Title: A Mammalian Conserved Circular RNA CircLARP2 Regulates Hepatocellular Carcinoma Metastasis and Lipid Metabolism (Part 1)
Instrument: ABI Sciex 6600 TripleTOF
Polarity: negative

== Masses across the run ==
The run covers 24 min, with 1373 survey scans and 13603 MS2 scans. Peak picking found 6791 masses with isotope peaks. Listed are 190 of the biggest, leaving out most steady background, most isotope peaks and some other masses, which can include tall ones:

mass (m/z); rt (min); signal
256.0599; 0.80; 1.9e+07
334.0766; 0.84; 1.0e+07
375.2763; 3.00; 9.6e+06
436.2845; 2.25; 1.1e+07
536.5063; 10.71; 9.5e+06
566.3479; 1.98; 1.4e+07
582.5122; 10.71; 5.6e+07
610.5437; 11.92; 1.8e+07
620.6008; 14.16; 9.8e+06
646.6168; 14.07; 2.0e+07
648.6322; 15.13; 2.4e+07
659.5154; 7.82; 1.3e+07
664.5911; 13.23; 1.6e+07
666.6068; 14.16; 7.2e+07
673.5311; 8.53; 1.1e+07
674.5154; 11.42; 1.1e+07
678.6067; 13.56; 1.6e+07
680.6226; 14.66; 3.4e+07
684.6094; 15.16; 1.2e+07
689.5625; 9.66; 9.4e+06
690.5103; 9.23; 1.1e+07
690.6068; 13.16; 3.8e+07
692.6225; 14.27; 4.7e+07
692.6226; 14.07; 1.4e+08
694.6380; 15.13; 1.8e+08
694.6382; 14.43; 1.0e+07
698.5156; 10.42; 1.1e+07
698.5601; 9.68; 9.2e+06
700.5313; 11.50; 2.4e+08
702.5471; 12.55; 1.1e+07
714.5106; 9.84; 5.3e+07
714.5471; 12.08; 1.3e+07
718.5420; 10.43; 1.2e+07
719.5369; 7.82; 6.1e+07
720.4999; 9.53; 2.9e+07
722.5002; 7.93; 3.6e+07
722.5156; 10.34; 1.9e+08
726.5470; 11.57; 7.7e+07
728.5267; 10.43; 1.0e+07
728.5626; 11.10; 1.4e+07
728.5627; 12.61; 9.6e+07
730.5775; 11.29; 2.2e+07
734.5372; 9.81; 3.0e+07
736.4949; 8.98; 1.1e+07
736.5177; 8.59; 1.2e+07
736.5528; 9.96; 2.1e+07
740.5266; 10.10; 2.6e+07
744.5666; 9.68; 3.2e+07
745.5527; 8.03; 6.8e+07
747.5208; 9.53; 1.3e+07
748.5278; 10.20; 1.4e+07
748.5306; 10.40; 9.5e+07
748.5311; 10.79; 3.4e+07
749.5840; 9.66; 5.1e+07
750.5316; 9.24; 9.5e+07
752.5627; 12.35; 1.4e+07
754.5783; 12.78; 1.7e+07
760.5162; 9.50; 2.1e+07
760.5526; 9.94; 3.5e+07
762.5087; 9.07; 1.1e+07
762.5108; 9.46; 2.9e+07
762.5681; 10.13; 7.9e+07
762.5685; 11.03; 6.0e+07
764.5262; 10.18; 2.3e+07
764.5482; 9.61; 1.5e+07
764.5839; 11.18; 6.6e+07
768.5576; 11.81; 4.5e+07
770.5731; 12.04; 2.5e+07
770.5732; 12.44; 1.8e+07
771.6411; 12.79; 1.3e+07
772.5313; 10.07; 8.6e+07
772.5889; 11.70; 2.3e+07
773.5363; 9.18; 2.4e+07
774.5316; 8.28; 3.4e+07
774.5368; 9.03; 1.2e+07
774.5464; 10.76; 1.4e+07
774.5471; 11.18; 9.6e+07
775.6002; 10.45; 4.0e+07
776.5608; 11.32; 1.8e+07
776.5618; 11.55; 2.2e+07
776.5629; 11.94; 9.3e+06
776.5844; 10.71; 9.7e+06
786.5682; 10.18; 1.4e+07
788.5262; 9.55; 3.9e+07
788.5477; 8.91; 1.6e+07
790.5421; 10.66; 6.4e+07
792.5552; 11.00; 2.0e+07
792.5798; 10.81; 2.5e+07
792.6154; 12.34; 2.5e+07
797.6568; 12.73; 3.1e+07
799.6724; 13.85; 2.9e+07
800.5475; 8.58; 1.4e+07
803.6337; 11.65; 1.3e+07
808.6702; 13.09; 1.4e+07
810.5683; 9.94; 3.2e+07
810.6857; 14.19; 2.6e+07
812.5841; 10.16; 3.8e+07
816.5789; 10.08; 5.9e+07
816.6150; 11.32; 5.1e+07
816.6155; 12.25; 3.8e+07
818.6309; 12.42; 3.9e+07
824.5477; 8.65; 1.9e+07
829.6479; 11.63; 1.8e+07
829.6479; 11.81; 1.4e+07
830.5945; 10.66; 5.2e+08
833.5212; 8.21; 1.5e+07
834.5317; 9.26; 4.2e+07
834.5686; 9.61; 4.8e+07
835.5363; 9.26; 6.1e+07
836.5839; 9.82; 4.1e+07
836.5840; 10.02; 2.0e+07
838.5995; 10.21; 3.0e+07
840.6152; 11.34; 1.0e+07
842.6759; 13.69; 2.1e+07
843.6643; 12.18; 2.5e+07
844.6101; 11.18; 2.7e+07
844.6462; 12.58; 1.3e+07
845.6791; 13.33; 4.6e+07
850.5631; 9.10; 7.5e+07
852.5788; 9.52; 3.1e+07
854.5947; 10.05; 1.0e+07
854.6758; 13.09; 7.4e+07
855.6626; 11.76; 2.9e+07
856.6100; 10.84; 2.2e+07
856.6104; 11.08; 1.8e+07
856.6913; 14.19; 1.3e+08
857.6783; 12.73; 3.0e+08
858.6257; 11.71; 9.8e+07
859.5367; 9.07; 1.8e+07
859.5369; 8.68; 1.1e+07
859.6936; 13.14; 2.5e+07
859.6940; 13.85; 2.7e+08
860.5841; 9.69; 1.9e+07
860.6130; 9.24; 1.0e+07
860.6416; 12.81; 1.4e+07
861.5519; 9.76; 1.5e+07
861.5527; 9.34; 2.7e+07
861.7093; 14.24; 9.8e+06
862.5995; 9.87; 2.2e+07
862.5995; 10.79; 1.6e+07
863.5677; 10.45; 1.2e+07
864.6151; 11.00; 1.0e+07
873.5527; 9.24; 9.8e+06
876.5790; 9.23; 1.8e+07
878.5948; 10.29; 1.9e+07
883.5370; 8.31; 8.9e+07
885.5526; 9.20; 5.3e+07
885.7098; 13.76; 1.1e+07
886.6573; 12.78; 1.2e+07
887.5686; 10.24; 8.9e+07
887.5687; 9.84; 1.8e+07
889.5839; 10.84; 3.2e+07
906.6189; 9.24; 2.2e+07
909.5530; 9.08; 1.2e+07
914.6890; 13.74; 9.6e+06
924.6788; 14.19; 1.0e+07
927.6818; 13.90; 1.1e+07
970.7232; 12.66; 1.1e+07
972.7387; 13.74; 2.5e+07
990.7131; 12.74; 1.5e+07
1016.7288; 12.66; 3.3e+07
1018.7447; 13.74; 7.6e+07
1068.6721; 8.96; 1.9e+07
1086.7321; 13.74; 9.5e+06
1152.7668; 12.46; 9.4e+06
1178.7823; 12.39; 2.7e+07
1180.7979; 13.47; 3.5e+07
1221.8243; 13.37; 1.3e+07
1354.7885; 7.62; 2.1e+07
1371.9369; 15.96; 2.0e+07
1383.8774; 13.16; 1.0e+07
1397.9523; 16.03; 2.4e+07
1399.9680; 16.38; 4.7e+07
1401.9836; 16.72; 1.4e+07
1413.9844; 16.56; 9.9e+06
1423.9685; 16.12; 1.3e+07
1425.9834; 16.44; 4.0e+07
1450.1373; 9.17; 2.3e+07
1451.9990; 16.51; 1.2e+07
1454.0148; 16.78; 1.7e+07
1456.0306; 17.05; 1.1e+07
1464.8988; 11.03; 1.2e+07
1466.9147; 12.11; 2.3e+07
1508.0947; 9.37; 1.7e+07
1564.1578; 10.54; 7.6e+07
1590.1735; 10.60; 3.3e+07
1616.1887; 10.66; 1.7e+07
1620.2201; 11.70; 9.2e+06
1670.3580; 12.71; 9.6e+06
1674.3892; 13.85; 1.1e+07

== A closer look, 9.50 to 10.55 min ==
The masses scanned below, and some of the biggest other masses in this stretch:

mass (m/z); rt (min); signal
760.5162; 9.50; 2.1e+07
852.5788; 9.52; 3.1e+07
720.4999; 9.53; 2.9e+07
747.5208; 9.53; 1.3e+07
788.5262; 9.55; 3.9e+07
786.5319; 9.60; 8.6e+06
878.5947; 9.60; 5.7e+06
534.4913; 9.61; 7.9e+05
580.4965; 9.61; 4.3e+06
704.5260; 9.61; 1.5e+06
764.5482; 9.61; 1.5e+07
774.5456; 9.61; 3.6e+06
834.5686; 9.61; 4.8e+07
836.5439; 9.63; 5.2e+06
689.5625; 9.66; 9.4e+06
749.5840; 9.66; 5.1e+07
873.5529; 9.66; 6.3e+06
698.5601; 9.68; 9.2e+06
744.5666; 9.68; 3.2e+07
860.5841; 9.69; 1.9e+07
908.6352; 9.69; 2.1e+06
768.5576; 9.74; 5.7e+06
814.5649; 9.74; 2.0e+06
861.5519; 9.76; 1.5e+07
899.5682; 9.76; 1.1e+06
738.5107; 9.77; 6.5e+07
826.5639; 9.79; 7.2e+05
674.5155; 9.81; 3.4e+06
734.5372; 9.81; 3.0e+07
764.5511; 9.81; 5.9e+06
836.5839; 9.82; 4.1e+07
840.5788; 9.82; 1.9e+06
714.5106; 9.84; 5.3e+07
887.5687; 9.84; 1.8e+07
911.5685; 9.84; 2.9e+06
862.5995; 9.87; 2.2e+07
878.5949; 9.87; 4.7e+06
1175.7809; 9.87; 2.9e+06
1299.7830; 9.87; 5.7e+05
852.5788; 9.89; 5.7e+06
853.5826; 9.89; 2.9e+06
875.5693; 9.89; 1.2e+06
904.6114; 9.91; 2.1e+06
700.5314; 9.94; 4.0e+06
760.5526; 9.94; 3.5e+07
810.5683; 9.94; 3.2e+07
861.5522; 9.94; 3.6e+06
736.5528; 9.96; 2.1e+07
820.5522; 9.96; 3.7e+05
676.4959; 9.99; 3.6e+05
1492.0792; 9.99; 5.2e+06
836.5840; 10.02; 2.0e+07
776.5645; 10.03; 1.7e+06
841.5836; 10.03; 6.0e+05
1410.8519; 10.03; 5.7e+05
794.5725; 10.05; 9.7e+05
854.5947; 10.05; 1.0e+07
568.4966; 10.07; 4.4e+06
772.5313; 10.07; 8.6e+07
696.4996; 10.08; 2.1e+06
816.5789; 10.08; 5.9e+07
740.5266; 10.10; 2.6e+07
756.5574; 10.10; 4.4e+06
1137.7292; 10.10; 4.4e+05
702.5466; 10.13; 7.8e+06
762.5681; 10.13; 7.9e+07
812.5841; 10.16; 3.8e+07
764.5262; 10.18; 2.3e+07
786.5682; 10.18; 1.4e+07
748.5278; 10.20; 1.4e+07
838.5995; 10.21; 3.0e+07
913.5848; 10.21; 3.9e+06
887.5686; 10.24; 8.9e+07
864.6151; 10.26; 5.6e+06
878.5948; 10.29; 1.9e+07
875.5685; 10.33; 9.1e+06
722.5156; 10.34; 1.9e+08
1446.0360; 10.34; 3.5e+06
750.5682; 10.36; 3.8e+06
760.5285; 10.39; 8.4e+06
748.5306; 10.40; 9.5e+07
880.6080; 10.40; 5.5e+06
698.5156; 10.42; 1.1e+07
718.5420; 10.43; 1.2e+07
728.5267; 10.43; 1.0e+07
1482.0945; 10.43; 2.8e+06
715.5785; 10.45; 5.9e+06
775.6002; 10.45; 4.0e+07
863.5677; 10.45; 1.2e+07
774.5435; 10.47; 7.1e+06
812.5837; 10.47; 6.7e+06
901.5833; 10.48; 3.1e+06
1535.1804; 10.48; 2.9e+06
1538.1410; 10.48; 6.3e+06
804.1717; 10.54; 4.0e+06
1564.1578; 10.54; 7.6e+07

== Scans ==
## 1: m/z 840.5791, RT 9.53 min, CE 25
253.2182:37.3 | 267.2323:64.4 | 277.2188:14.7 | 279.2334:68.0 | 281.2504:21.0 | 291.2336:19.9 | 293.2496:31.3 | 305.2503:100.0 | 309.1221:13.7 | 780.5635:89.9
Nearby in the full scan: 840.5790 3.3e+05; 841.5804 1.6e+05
Ion formula probably C46H83NO10P-.
Peaks: m/z 253.2182 C16H29O2-; m/z 277.2188 C18H29O2-; m/z 279.2334 C18H31O2-; m/z 281.2504 C18H33O2-; m/z 291.2336 C19H31O2-; m/z 293.2496 C19H33O2-; m/z 305.2503 C20H33O2-; m/z 309.1221 C15H19NO6-•

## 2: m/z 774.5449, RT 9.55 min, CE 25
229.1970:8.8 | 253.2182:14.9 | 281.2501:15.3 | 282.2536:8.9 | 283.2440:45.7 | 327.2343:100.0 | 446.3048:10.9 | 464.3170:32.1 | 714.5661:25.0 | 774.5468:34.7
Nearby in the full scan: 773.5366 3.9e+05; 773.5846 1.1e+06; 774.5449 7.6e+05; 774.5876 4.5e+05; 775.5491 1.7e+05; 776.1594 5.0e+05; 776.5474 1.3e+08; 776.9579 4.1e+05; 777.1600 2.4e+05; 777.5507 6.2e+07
The ion is C45H77NO7P-. Class: Glycerophospholipids.
Peaks: m/z 229.1970 C17H25-; m/z 253.2182 C16H29O2-; m/z 281.2501 C18H33O2-; m/z 283.2440 C21H31-; m/z 327.2343 C22H31O2-; m/z 446.3048 C23H45NO5P-; m/z 774.5468 C45H77NO7P- (precursor)

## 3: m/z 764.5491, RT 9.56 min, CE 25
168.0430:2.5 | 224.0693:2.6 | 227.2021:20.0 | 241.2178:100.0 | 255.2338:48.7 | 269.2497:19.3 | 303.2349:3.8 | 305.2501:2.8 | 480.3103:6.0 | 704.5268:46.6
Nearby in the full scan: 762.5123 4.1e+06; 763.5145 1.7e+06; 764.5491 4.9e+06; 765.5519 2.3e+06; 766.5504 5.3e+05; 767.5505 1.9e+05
PC 31:0, C39H78NO8P, [M+HCOO]-; phosphatidylcholine by its class-specific fragments. Sum composition; the individual chains are not resolved.
Peaks: m/z 227.2021 C14H27O2-; m/z 241.2178 C15H29O2-; m/z 255.2338 C16H31O2-; m/z 269.2497 C17H33O2-; m/z 480.3103 C23H47NO7P-; m/z 704.5268 C38H75NO8P- loss of C2H4O2

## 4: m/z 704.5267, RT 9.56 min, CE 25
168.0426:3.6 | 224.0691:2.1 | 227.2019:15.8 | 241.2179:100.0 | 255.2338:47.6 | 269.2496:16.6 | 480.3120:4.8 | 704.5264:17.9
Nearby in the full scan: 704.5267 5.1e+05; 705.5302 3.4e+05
Comes out with scan 3, which has this ion among its fragments, so it may be a piece formed before the scan. Going by this scan only: The ion is C38H75NO8P-.
Peaks: m/z 227.2019 C14H27O2-; m/z 241.2179 C15H29O2-; m/z 255.2338 C16H31O2-; m/z 269.2496 C17H33O2-; m/z 480.3120 C23H47NO7P-; m/z 704.5264 C38H75NO8P- (precursor)

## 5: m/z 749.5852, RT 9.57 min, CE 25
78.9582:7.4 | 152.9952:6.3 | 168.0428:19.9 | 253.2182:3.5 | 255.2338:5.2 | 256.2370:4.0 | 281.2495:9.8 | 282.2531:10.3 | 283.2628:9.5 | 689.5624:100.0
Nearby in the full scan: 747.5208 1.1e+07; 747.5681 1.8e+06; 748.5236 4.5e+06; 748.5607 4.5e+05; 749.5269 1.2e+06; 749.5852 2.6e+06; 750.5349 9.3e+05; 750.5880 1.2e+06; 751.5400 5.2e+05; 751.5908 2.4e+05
Lipid: SM 34:0;O2 (C39H81N2O6P, [M+HCOO]-). Sum composition; the individual chains are not resolved.
Peaks: m/z 168.0428 C4H11NO4P-; m/z 255.2338 C16H31O2-; m/z 281.2495 C18H33O2-; m/z 689.5624 C38H78N2O6P- loss of C2H4O2

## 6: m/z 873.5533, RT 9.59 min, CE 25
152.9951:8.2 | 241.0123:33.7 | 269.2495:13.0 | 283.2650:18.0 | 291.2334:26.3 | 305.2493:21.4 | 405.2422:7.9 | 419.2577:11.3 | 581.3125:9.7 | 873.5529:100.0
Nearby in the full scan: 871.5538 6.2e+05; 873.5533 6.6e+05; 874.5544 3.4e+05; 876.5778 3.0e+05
Lipid: PI 37:3 (C46H83O13P, [M-H]-). Only the total of carbons and double bonds is known.
Peaks: m/z 241.0123 C6H10O8P-; m/z 269.2495 C17H33O2-; m/z 283.2650 C18H35O2-; m/z 291.2334 C19H31O2-; m/z 305.2493 C20H33O2-; m/z 405.2422 C20H38O6P-; m/z 419.2577 C21H40O6P-; m/z 581.3125 C27H50O11P-; m/z 873.5529 C46H82O13P- (precursor)

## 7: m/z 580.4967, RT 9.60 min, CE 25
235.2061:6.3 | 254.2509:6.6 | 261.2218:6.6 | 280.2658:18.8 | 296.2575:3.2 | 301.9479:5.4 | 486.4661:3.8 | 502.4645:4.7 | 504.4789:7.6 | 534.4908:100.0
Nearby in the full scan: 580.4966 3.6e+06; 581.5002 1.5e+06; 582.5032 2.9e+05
The ion is C35H66NO5-. Class: Fatty Acyls.
Peaks: m/z 280.2658 C18H34NO-; m/z 502.4645 C33H60NO2- loss of C2H6O3; m/z 504.4789 C33H62NO2- loss of C2H4O3; m/z 534.4908 C34H64NO3- loss of CH2O2

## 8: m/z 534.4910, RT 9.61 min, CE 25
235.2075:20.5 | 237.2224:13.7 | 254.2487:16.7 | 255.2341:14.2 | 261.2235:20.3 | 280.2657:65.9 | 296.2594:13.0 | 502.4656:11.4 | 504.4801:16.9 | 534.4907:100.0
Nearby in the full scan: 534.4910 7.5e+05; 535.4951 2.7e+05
Appears at about the same time as scan 7, which has this ion among its fragments, so it may be a piece formed before the scan. Going by this scan only: The ion is C34H64NO3-. Class: Sphingolipids.
Peaks: m/z 235.2075 C16H27O-; m/z 237.2224 C16H29O-; m/z 254.2487 C16H32NO-; m/z 255.2341 C16H31O2-; m/z 261.2235 C18H29O-; m/z 280.2657 C18H34NO-; m/z 296.2594 C18H34NO2-; m/z 502.4656 C33H60NO2- loss of CH4O; m/z 504.4801 C33H62NO2- loss of CH2O; m/z 534.4907 C34H64NO3- (precursor)

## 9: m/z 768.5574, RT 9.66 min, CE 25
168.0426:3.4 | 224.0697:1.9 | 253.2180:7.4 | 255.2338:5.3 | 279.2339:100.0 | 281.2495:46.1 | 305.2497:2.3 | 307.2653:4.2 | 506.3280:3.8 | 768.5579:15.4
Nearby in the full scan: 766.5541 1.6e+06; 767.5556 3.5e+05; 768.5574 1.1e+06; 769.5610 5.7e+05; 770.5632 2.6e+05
C43H79NO8P-; most likely C43H80NO8P as [M-H]-. No structure assigned. Class: Glycerophospholipids.
Candidates for C43H80NO8P [M-H]-, with the chance of each: PE-NMe2(18:2(9Z,12Z)/18:1(9Z)), CCCCCC=CCC=CCCCCCCCC(=O)OCC(COP(=O)(O)OCCN(C)C)OC(=O)CCCCCCCC=CCCCCCCCC, p=14%; PE-NMe2(18:1(9Z)/18:2(9Z,12Z)), CCCCCC=CCC=CCCCCCCCC(=O)OC(COC(=O)CCCCCCCC=CCCCCCCCC)COP(=O)(O)OCCN(C)C, p=3%; other, p=83%
Peaks: m/z 253.2180 C16H29O2-; m/z 255.2338 C16H31O2-; m/z 279.2339 C18H31O2-; m/z 281.2495 C18H33O2-; m/z 307.2653 C20H35O2-; m/z 768.5579 C43H79NO8P- (precursor)

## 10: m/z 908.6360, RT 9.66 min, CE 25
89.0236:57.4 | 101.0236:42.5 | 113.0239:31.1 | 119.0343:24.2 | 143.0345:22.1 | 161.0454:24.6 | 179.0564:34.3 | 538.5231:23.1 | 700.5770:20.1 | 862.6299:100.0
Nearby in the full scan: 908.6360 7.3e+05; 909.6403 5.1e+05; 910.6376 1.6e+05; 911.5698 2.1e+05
The ion is C47H90NO15-.
Peaks: m/z 113.0239 C5H5O3-; m/z 119.0343 C4H7O4-; m/z 143.0345 C6H7O4-; m/z 161.0454 C6H9O5-; m/z 179.0564 C6H11O6-; m/z 538.5231 C34H68NO3-; m/z 700.5770 C40H78NO8-; m/z 862.6299 C46H88NO13- loss of CH2O2

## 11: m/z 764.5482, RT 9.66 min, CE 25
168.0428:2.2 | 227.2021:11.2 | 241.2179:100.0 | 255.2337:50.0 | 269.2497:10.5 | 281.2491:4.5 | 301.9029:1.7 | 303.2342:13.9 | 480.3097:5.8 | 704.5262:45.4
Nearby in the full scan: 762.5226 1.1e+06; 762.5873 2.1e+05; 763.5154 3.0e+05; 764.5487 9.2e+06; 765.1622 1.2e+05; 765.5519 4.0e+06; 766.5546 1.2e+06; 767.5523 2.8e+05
phosphatidylcholine; PC 15:0_16:0; C39H78NO8P; [M+HCOO]-.
Peaks: m/z 227.2021 C14H27O2-; m/z 241.2179 C15H29O2-; m/z 255.2337 C16H31O2-; m/z 269.2497 C17H33O2-; m/z 281.2491 C18H33O2-; m/z 303.2342 C20H31O2-; m/z 480.3097 C23H47NO7P-; m/z 704.5262 C38H75NO8P- loss of C2H4O2

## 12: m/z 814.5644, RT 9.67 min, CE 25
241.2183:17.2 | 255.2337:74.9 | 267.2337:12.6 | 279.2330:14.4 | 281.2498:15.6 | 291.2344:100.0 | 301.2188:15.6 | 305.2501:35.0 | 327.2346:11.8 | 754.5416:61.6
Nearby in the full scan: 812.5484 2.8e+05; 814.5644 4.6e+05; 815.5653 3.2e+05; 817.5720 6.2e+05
Comes out with scan 9, and together they fit one molecule, C43H80NO8P, as [M-H]- there and [M+HCOO]- here. Fragments are those of a phosphatidylcholine. Mass fits PC 16:0_19:3, C43H80NO8P, as [M+HCOO]-.
Peaks: m/z 241.2183 C15H29O2-; m/z 255.2337 C16H31O2-; m/z 267.2337 C17H31O2-; m/z 279.2330 C18H31O2-; m/z 281.2498 C18H33O2-; m/z 291.2344 C19H31O2-; m/z 301.2188 C20H29O2-; m/z 305.2501 C20H33O2-; m/z 327.2346 C22H31O2-; m/z 754.5416 C42H77NO8P- loss of C2H4O2

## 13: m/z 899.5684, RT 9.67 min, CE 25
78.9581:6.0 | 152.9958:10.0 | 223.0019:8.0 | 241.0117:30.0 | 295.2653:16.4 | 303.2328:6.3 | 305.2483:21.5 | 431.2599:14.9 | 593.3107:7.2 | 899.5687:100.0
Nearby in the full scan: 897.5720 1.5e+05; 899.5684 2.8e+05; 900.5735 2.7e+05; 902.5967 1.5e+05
Fragments are those of a phosphatidylinositol. Mass fits PI 19:1_20:3, C48H85O13P, as [M-H]-.
Peaks: m/z 152.9958 C3H6O5P-; m/z 223.0019 C6H8O7P-; m/z 241.0117 C6H10O8P-; m/z 295.2653 C19H35O2-; m/z 431.2599 C29H35O3-; m/z 593.3107 C28H50O11P-; m/z 899.5687 C48H84O13P- (precursor)

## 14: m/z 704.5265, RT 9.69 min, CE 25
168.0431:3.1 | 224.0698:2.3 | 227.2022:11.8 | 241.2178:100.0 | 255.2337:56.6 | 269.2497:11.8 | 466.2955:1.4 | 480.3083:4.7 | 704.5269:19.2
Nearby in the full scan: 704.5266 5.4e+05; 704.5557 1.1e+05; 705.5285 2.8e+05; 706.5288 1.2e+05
Appears at about the same time as scan 3, whose fragments include this mass, so it may be a piece broken off in the ion source. Without that clue: The ion is C38H75NO8P-.
Peaks: m/z 227.2022 C14H27O2-; m/z 241.2178 C15H29O2-; m/z 255.2337 C16H31O2-; m/z 269.2497 C17H33O2-; m/z 704.5269 C38H75NO8P- (precursor)

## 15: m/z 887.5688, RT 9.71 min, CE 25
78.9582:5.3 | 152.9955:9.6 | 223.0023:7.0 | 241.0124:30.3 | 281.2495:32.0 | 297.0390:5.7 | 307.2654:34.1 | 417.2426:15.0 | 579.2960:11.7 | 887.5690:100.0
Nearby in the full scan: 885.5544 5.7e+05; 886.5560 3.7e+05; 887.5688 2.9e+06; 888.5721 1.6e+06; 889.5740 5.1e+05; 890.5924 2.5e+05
Level 3: PI 18:1_20:2 | C47H85O13P | [M-H]-. Chain lengths come from the fragments; sn-positions and double-bond positions are open.
Peaks: m/z 152.9955 C3H6O5P-; m/z 223.0023 C6H8O7P-; m/z 241.0124 C6H10O8P-; m/z 281.2495 C18H33O2-; m/z 297.0390 C9H14O9P-; m/z 307.2654 C20H35O2-; m/z 417.2426 C21H38O6P-; m/z 579.2960 C27H48O11P-; m/z 887.5690 C47H84O13P- (precursor)

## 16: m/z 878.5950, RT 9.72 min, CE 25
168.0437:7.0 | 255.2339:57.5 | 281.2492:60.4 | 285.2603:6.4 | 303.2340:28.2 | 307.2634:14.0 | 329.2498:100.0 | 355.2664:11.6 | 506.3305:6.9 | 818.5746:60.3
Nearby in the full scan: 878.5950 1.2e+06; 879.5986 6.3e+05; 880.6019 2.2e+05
Lipid: PC 18:1_22:5 (C48H84NO8P, [M+HCOO]-).
Peaks: m/z 168.0437 C4H11NO4P-; m/z 255.2339 C16H31O2-; m/z 281.2492 C18H33O2-; m/z 285.2603 C21H33-; m/z 303.2340 C20H31O2-; m/z 329.2498 C22H33O2-; m/z 818.5746 C47H81NO8P- loss of C2H4O2

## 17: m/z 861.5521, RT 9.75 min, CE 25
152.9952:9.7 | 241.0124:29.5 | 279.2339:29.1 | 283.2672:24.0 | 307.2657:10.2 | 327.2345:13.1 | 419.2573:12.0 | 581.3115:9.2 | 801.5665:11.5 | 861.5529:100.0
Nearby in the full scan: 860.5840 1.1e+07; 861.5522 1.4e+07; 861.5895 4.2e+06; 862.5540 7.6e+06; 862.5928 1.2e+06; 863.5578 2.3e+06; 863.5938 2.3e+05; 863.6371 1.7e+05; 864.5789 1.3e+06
Lipid: PI 36:2 (C45H83O13P, [M-H]-).
Peaks: m/z 241.0124 C6H10O8P-; m/z 279.2339 C18H31O2-; m/z 307.2657 C20H35O2-; m/z 327.2345 C22H31O2-; m/z 419.2573 C21H40O6P-; m/z 581.3115 C27H50O11P-; m/z 861.5529 C45H82O13P- (precursor)

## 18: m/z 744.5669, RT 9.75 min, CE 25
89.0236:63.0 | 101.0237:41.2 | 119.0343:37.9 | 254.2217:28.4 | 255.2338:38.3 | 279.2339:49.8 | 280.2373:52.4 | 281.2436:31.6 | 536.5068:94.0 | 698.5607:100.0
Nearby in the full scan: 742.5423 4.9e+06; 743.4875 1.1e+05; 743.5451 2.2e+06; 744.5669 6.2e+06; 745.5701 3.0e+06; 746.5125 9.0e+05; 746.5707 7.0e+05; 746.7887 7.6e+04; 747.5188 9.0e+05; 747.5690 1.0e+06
The ion is C41H78NO10-.
Peaks: m/z 119.0343 C4H7O4-; m/z 255.2338 C16H31O2-; m/z 279.2339 C18H31O2-; m/z 536.5068 C34H66NO3-; m/z 698.5607 C40H76NO8- loss of CH2O2

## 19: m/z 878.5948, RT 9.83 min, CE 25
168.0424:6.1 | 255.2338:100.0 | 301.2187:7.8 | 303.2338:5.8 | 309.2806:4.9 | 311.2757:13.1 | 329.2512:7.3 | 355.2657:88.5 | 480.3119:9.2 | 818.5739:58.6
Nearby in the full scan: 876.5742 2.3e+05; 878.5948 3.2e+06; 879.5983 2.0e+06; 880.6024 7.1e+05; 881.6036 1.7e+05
Lipid: PC 16:0_24:6 (C48H84NO8P, [M+HCOO]-). Chain lengths come from the fragments; sn-positions and double-bond positions are open.
Peaks: m/z 255.2338 C16H31O2-; m/z 301.2187 C20H29O2-; m/z 303.2338 C20H31O2-; m/z 309.2806 C20H37O2-; m/z 311.2757 C23H35-; m/z 355.2657 C24H35O2-; m/z 818.5739 C47H81NO8P- loss of C2H4O2

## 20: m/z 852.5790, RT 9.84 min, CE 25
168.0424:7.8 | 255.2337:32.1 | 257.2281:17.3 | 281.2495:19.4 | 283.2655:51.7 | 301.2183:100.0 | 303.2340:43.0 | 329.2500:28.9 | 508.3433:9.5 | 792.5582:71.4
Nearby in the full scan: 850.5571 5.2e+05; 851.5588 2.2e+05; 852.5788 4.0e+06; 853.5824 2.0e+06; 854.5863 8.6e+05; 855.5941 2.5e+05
[M+HCOO]- of PC 38:5, C46H82NO8P (rule-based lipid annotation).
Peaks: m/z 255.2337 C16H31O2-; m/z 257.2281 C19H29-; m/z 281.2495 C18H33O2-; m/z 283.2655 C18H35O2-; m/z 301.2183 C20H29O2-; m/z 303.2340 C20H31O2-; m/z 329.2500 C22H33O2-; m/z 508.3433 C25H51NO7P-; m/z 792.5582 C45H79NO8P- loss of C2H4O2

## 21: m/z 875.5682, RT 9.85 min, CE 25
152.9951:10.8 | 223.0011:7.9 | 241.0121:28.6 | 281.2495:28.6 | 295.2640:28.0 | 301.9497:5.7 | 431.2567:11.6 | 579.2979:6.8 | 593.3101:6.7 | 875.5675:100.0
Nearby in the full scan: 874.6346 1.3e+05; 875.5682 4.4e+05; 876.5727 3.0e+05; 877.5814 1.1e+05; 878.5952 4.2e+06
[M-H]- of PI 18:1_19:1, C46H85O13P (rule-based lipid annotation). Chain lengths come from the fragments; sn-positions and double-bond positions are open.
Peaks: m/z 223.0011 C6H8O7P-; m/z 241.0121 C6H10O8P-; m/z 281.2495 C18H33O2-; m/z 593.3101 C28H50O11P-; m/z 875.5675 C46H84O13P- (precursor)

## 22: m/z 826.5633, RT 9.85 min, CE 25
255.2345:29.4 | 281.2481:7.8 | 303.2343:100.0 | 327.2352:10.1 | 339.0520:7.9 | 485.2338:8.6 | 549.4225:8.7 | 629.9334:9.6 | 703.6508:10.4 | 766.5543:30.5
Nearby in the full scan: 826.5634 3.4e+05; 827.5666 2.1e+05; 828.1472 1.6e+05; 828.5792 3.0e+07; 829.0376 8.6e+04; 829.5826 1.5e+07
The ion is C45H81NO10P-.
Peaks: m/z 255.2345 C16H31O2-; m/z 303.2343 C20H31O2-; m/z 485.2338 C24H38O8P-; m/z 766.5543 C44H79O8P-•

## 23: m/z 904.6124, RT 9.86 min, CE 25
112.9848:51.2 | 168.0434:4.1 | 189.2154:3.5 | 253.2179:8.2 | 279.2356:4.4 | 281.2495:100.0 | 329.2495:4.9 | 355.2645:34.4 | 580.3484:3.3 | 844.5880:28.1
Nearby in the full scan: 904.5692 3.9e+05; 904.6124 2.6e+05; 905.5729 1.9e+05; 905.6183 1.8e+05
C51H87NO10P-; most likely C50H86NO8P as [M+HCOO]-. No structure assigned.
Peaks: m/z 168.0434 C4H11NO4P-; m/z 253.2179 C16H29O2-; m/z 281.2495 C18H33O2-; m/z 329.2495 C22H33O2-; m/z 355.2645 C24H35O2-; m/z 844.5880 C49H83NO8P- loss of C2H4O2

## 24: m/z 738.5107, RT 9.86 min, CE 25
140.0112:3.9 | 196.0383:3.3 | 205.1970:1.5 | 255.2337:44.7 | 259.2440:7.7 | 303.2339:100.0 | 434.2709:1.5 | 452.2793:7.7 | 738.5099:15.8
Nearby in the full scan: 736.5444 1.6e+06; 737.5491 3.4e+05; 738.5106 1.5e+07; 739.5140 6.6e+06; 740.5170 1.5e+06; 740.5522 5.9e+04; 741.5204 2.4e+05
Level 3: PE 16:0_20:4 | C41H74NO8P | [M-H]-. Double-bond positions are not determined.
Peaks: m/z 255.2337 C16H31O2-; m/z 259.2440 C19H31-; m/z 303.2339 C20H31O2-; m/z 452.2793 C21H43NO7P-; m/z 738.5099 C41H73NO8P- (precursor)

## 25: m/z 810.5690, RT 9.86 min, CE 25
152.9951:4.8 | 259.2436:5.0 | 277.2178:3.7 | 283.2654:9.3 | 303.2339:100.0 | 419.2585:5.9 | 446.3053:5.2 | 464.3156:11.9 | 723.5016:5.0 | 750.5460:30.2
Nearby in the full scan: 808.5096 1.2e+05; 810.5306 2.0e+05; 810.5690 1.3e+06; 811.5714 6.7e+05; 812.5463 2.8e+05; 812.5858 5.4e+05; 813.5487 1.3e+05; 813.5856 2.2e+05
C45H81NO9P-; most likely C44H80NO7P as [M+HCOO]-. No structure assigned. Class: Glycerophospholipids.
Peaks: m/z 259.2436 C19H31-; m/z 283.2654 C18H35O2-; m/z 303.2339 C20H31O2-; m/z 419.2585 C21H40O6P-; m/z 446.3053 C23H45NO5P-; m/z 464.3156 C23H47NO6P-; m/z 750.5460 C43H77NO7P- loss of C2H4O2

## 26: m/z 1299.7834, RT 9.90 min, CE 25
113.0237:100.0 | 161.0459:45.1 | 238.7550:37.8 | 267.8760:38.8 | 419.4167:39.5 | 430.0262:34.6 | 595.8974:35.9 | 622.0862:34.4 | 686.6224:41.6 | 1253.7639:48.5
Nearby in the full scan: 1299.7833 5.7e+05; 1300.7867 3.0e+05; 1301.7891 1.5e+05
Ion formula probably C63H115N2O25-.

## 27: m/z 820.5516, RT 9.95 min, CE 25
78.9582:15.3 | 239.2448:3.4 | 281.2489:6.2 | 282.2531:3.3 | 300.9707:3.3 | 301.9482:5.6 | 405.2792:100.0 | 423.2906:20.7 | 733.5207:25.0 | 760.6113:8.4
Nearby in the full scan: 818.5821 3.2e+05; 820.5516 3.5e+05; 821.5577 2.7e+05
A weak lead: PS O-40:6, C46H80NO9P, [M-H]-.
Peaks: m/z 281.2489 C18H33O2-; m/z 405.2792 C21H42O5P-; m/z 423.2906 C28H39O3-; m/z 733.5207 C43H74O7P- loss of C3H5NO2

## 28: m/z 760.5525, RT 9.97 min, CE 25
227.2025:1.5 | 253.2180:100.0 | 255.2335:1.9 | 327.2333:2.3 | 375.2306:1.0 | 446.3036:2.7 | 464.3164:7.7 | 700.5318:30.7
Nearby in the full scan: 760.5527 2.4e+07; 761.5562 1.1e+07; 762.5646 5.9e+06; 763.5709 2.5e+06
A weak lead: PC O-32:2, C40H78NO7P, [M+HCOO]-.
Peaks: m/z 253.2180 C16H29O2-; m/z 464.3164 C23H47NO6P-; m/z 700.5318 C39H75NO7P- loss of C2H4O2

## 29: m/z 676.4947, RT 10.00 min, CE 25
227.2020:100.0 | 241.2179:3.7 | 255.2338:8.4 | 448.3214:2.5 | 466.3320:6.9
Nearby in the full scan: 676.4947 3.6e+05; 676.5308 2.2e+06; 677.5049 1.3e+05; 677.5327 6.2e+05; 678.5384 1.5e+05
C36H71NO8P-; most likely C36H72NO8P as [M-H]-. No structure assigned. The spectrum may be mixed.
Peaks: m/z 227.2020 C14H27O2-; m/z 255.2338 C16H31O2-; m/z 466.3320 C23H49NO6P-

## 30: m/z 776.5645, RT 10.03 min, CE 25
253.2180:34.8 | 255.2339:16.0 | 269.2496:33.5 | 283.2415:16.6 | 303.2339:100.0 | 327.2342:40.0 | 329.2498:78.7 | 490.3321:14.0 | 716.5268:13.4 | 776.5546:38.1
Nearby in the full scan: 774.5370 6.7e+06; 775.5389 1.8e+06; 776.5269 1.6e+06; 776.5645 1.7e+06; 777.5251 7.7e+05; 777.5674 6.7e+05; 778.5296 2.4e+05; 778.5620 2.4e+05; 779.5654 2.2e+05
C45H79NO7P-; most likely C45H80NO7P as [M-H]-. No structure assigned.
Peaks: m/z 253.2180 C16H29O2-; m/z 255.2339 C16H31O2-; m/z 269.2496 C17H33O2-; m/z 303.2339 C20H31O2-; m/z 327.2342 C22H31O2-; m/z 329.2498 C22H33O2-; m/z 490.3321 C25H49NO6P-; m/z 776.5546 C45H79NO7P- (precursor)

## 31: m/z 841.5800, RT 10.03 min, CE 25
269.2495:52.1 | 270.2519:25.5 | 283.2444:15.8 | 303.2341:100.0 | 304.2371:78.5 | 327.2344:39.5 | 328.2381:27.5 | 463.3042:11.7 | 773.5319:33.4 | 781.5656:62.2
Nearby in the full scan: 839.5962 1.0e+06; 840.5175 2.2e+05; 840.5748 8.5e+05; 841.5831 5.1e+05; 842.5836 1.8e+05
The ion is C46H83NO10P-. What was isolated is the M+1 isotope of that ion.

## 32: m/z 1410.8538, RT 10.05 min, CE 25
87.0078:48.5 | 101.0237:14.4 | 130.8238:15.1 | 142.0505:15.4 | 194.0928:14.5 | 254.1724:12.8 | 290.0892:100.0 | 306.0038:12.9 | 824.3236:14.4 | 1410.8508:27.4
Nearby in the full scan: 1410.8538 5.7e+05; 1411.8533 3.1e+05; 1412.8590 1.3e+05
Ion formula probably C69H124N3O26-.
Candidates for C69H125N3O26 [M-H]-, with the chance of each: GM2 d18:1/20:0, CCCCCCCCCCCCCC=CC(O)C(COC1OC(CO)C(OC2OC(CO)C(OC3OC(CO)C(O)C(O)C3NC(C)=O)C(OC3(C(=O)O)CC(O)C(NC(C)=O)C(C(O)C(O)CO)O3)C2O)C(O)C1O)NC(=O)CCCCCCCCCCCCCCCCCCC, p=34%; GM2 d20:1/18:0, CCCCCCCCCCCCCCCC=CC(O)C(COC1OC(CO)C(OC2OC(CO)C(OC3OC(CO)C(O)C(O)C3NC(C)=O)C(OC3(C(=O)O)CC(O)C(NC(C)=O)C(C(O)C(O)CO)O3)C2O)C(O)C1O)NC(=O)CCCCCCCCCCCCCCCCC, p=4%; other, p=62%
Peaks: m/z 142.0505 C6H8NO3-; m/z 254.1724 C9H24N3O5-; m/z 290.0892 C11H16NO8-; m/z 1410.8508 C69H124N3O26- (precursor)

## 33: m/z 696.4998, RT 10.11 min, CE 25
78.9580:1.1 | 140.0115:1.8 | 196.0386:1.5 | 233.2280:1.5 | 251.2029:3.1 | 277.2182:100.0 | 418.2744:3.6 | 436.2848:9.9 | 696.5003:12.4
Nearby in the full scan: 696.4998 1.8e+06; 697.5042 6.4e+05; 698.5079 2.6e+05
C39H71NO7P-; most likely C39H72NO7P as [M-H]-. No structure assigned.
Peaks: m/z 277.2182 C18H29O2-; m/z 436.2848 C21H43NO6P-; m/z 696.5003 C39H71NO7P- (precursor)

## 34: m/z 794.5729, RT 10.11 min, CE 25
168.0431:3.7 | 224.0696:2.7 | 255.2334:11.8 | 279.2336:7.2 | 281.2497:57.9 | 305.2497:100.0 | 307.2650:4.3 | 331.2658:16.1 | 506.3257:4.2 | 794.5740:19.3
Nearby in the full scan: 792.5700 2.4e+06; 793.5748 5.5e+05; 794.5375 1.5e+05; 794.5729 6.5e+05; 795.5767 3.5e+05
C45H81NO8P-; most likely C45H82NO8P as [M-H]-. No structure assigned.
Candidates for C45H82NO8P [M-H]-, with the chance of each: PE-NMe2(20:3(5Z,8Z,11Z)/18:1(11Z)), CCCCCCC=CCCCCCCCCCC(=O)OC(COC(=O)CCCC=CCC=CCC=CCCCCCCCC)COP(=O)(O)OCCN(C)C, p=20%; PE-NMe2(18:1(11Z)/20:3(8Z,11Z,14Z)), CCCCCC=CCC=CCC=CCCCCCCC(=O)OC(COC(=O)CCCCCCCCCC=CCCCCCC)COP(=O)(O)OCCN(C)C, p=16%; other, p=64%
Peaks: m/z 255.2334 C16H31O2-; m/z 279.2336 C18H31O2-; m/z 281.2497 C18H33O2-; m/z 305.2497 C20H33O2-; m/z 307.2650 C20H35O2-; m/z 331.2658 C22H35O2-; m/z 506.3257 C25H49NO7P-; m/z 794.5740 C45H81NO8P- (precursor)

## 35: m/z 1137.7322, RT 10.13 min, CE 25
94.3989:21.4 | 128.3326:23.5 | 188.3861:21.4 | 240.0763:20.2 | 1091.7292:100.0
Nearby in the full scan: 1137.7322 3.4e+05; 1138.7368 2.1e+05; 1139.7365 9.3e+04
Ion formula probably C57H105N2O20-. This scan alone may not settle the call.

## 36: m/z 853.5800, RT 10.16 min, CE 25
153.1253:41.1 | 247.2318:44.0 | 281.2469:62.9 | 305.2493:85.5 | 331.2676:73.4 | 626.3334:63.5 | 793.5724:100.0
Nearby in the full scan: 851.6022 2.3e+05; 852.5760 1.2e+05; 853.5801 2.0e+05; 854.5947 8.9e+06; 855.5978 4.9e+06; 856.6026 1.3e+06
The ion is C47H83NO10P-. What was isolated is the M+1 isotope of that ion.

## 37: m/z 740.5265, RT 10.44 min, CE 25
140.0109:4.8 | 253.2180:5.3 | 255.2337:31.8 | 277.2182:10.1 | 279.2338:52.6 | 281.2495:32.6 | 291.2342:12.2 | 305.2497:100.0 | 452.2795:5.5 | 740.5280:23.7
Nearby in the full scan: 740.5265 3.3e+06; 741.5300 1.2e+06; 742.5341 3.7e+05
phosphatidylethanolamine; PE 36:3; C41H76NO8P; [M-H]-.
Peaks: m/z 253.2180 C16H29O2-; m/z 255.2337 C16H31O2-; m/z 277.2182 C18H29O2-; m/z 279.2338 C18H31O2-; m/z 281.2495 C18H33O2-; m/z 291.2342 C19H31O2-; m/z 305.2497 C20H33O2-; m/z 452.2795 C21H43NO7P-; m/z 740.5280 C41H75NO8P- (precursor)

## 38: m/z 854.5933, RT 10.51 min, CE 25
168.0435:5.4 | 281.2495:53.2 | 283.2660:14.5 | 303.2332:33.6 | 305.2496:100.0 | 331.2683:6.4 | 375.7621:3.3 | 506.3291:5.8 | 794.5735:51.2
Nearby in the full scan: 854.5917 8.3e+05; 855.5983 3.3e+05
Lipid: PC 18:1_20:3 (C46H84NO8P, [M+HCOO]-).
Peaks: m/z 168.0435 C4H11NO4P-; m/z 281.2495 C18H33O2-; m/z 283.2660 C18H35O2-; m/z 303.2332 C20H31O2-; m/z 305.2496 C20H33O2-; m/z 794.5735 C45H81NO8P- loss of C2H4O2

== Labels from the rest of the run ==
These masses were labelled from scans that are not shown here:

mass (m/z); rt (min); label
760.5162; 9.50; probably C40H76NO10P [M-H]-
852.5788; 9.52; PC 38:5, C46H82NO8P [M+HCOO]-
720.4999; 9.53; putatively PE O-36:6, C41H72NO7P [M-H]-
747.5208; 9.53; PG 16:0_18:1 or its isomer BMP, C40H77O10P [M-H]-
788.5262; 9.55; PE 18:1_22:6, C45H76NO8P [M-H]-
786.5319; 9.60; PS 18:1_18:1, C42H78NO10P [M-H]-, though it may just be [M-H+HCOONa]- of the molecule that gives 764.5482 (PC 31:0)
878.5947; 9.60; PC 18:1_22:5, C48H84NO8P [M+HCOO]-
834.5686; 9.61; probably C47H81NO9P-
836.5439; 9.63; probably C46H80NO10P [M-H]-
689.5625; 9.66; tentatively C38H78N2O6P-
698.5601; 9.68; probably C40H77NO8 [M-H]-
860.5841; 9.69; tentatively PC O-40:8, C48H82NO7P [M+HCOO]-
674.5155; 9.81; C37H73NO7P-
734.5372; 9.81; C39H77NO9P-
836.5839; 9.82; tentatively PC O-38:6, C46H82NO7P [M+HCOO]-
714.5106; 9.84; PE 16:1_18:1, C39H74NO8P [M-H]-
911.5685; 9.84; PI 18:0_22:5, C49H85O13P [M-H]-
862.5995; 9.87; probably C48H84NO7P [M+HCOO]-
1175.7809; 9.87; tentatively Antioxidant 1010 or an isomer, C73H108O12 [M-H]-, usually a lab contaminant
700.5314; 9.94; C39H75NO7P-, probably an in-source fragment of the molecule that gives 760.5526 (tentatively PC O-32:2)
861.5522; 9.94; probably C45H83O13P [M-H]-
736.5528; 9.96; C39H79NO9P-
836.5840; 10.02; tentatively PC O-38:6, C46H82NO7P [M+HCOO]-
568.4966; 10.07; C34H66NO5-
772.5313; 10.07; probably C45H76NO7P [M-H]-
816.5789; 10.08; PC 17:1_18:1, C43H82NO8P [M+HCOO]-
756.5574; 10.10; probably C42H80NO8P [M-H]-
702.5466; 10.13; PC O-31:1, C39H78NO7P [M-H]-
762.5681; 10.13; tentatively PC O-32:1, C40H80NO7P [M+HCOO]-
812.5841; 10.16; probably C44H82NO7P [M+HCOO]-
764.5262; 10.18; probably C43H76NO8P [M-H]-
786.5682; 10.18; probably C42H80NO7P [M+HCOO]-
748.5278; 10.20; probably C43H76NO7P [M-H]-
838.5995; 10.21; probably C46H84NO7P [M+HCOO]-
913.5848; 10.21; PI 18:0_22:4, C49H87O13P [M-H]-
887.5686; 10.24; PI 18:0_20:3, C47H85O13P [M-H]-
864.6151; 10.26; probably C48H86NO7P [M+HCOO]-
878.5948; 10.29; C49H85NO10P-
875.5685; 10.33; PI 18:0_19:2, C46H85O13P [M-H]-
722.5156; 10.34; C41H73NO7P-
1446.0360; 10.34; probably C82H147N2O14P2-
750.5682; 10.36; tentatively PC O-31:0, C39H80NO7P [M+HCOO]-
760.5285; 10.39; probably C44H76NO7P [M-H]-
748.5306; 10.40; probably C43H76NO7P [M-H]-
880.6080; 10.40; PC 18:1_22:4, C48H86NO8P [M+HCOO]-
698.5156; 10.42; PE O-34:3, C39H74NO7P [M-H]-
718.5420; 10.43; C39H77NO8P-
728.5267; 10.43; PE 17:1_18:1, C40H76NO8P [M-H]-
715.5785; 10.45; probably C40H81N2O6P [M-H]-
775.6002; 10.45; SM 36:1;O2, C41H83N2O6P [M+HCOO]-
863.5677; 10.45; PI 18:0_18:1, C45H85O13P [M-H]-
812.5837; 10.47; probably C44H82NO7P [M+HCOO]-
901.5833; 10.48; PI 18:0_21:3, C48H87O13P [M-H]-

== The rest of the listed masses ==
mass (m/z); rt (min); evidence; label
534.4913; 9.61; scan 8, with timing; C34H64NO3-, probably an in-source fragment of the molecule that gives 580.4965 (C35H66NO5-)
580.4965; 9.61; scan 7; C35H66NO5-
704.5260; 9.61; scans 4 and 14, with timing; C38H75NO8P-, probably an in-source fragment of the molecule that gives 764.5482 (PC 31:0)
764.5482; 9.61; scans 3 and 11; PC 31:0, C39H78NO8P [M+HCOO]-
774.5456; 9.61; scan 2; C45H77NO7P-
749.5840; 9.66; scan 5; SM 34:0;O2, C39H81N2O6P [M+HCOO]-
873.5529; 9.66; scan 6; PI 37:3, C46H83O13P [M-H]-
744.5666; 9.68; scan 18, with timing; probably [M+HCOO]- of the molecule that gives 698.5601 (C40H77NO8)
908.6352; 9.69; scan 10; C47H90NO15-
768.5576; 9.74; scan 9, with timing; probably [M-H]- of the molecule that gives 814.5649 (PC 16:0_19:3)
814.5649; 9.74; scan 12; PC 16:0_19:3, C43H80NO8P [M+HCOO]-
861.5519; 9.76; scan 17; PI 36:2, C45H83O13P [M-H]-
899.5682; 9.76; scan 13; PI 19:1_20:3, C48H85O13P [M-H]-
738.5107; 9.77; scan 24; PE 16:0_20:4, C41H74NO8P [M-H]-
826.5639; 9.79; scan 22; C45H81NO10P-
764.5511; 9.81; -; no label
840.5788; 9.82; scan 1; tentatively C46H83NO10P-
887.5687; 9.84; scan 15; PI 18:1_20:2, C47H85O13P [M-H]-
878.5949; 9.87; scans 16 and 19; PC 18:1_22:5, C48H84NO8P [M+HCOO]-
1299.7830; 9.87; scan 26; tentatively C63H115N2O25-
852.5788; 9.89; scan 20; PC 38:5, C46H82NO8P [M+HCOO]-
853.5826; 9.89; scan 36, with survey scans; probably an isotope peak of 852.5788
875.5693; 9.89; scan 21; PI 18:1_19:1, C46H85O13P [M-H]-
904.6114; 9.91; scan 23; probably C50H86NO8P [M+HCOO]-
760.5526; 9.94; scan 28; tentatively PC O-32:2, C40H78NO7P [M+HCOO]-
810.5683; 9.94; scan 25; probably C44H80NO7P [M+HCOO]-
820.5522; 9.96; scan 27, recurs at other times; tentatively PS O-40:6, C46H80NO9P [M-H]- (perhaps background, or a peak's tail)
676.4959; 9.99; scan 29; probably C36H72NO8P [M-H]- (the spectrum may be mixed)
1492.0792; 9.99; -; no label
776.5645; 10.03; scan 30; probably C45H80NO7P [M-H]-
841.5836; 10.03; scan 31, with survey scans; probably an isotope peak of 840.5757
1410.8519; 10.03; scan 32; tentatively C69H124N3O26-
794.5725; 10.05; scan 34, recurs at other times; probably C45H82NO8P [M-H]- (perhaps background, or a peak's tail)
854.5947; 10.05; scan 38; PC 18:1_20:3, C46H84NO8P [M+HCOO]-
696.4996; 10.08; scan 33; probably C39H72NO7P [M-H]-
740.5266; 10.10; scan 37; PE 36:3, C41H76NO8P [M-H]-
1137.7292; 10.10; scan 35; tentatively C57H105N2O20-
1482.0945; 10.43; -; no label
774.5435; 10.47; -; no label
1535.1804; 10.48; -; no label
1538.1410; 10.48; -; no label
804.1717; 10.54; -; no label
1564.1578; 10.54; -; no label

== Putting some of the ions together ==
- At 9.61 min, 2 masses probably come from one molecule, PC 31:0 (C39H78NO8P): 764.5482 [M+HCOO]- and 704.5260 fragment.
- At 9.68 min, 2 masses probably come from one molecule, C40H77NO8: 698.5601 [M-H]- and 744.5666 [M+HCOO]-.
- At 9.74 min, 2 masses probably come from one molecule, PC 16:0_19:3 (C43H80NO8P): 814.5649 [M+HCOO]- and 768.5576 [M-H]-.
- At 9.94 min, 2 masses probably come from one molecule, tentatively PC O-32:2 (C40H78NO7P): 760.5526 [M+HCOO]- and 700.5314 fragment.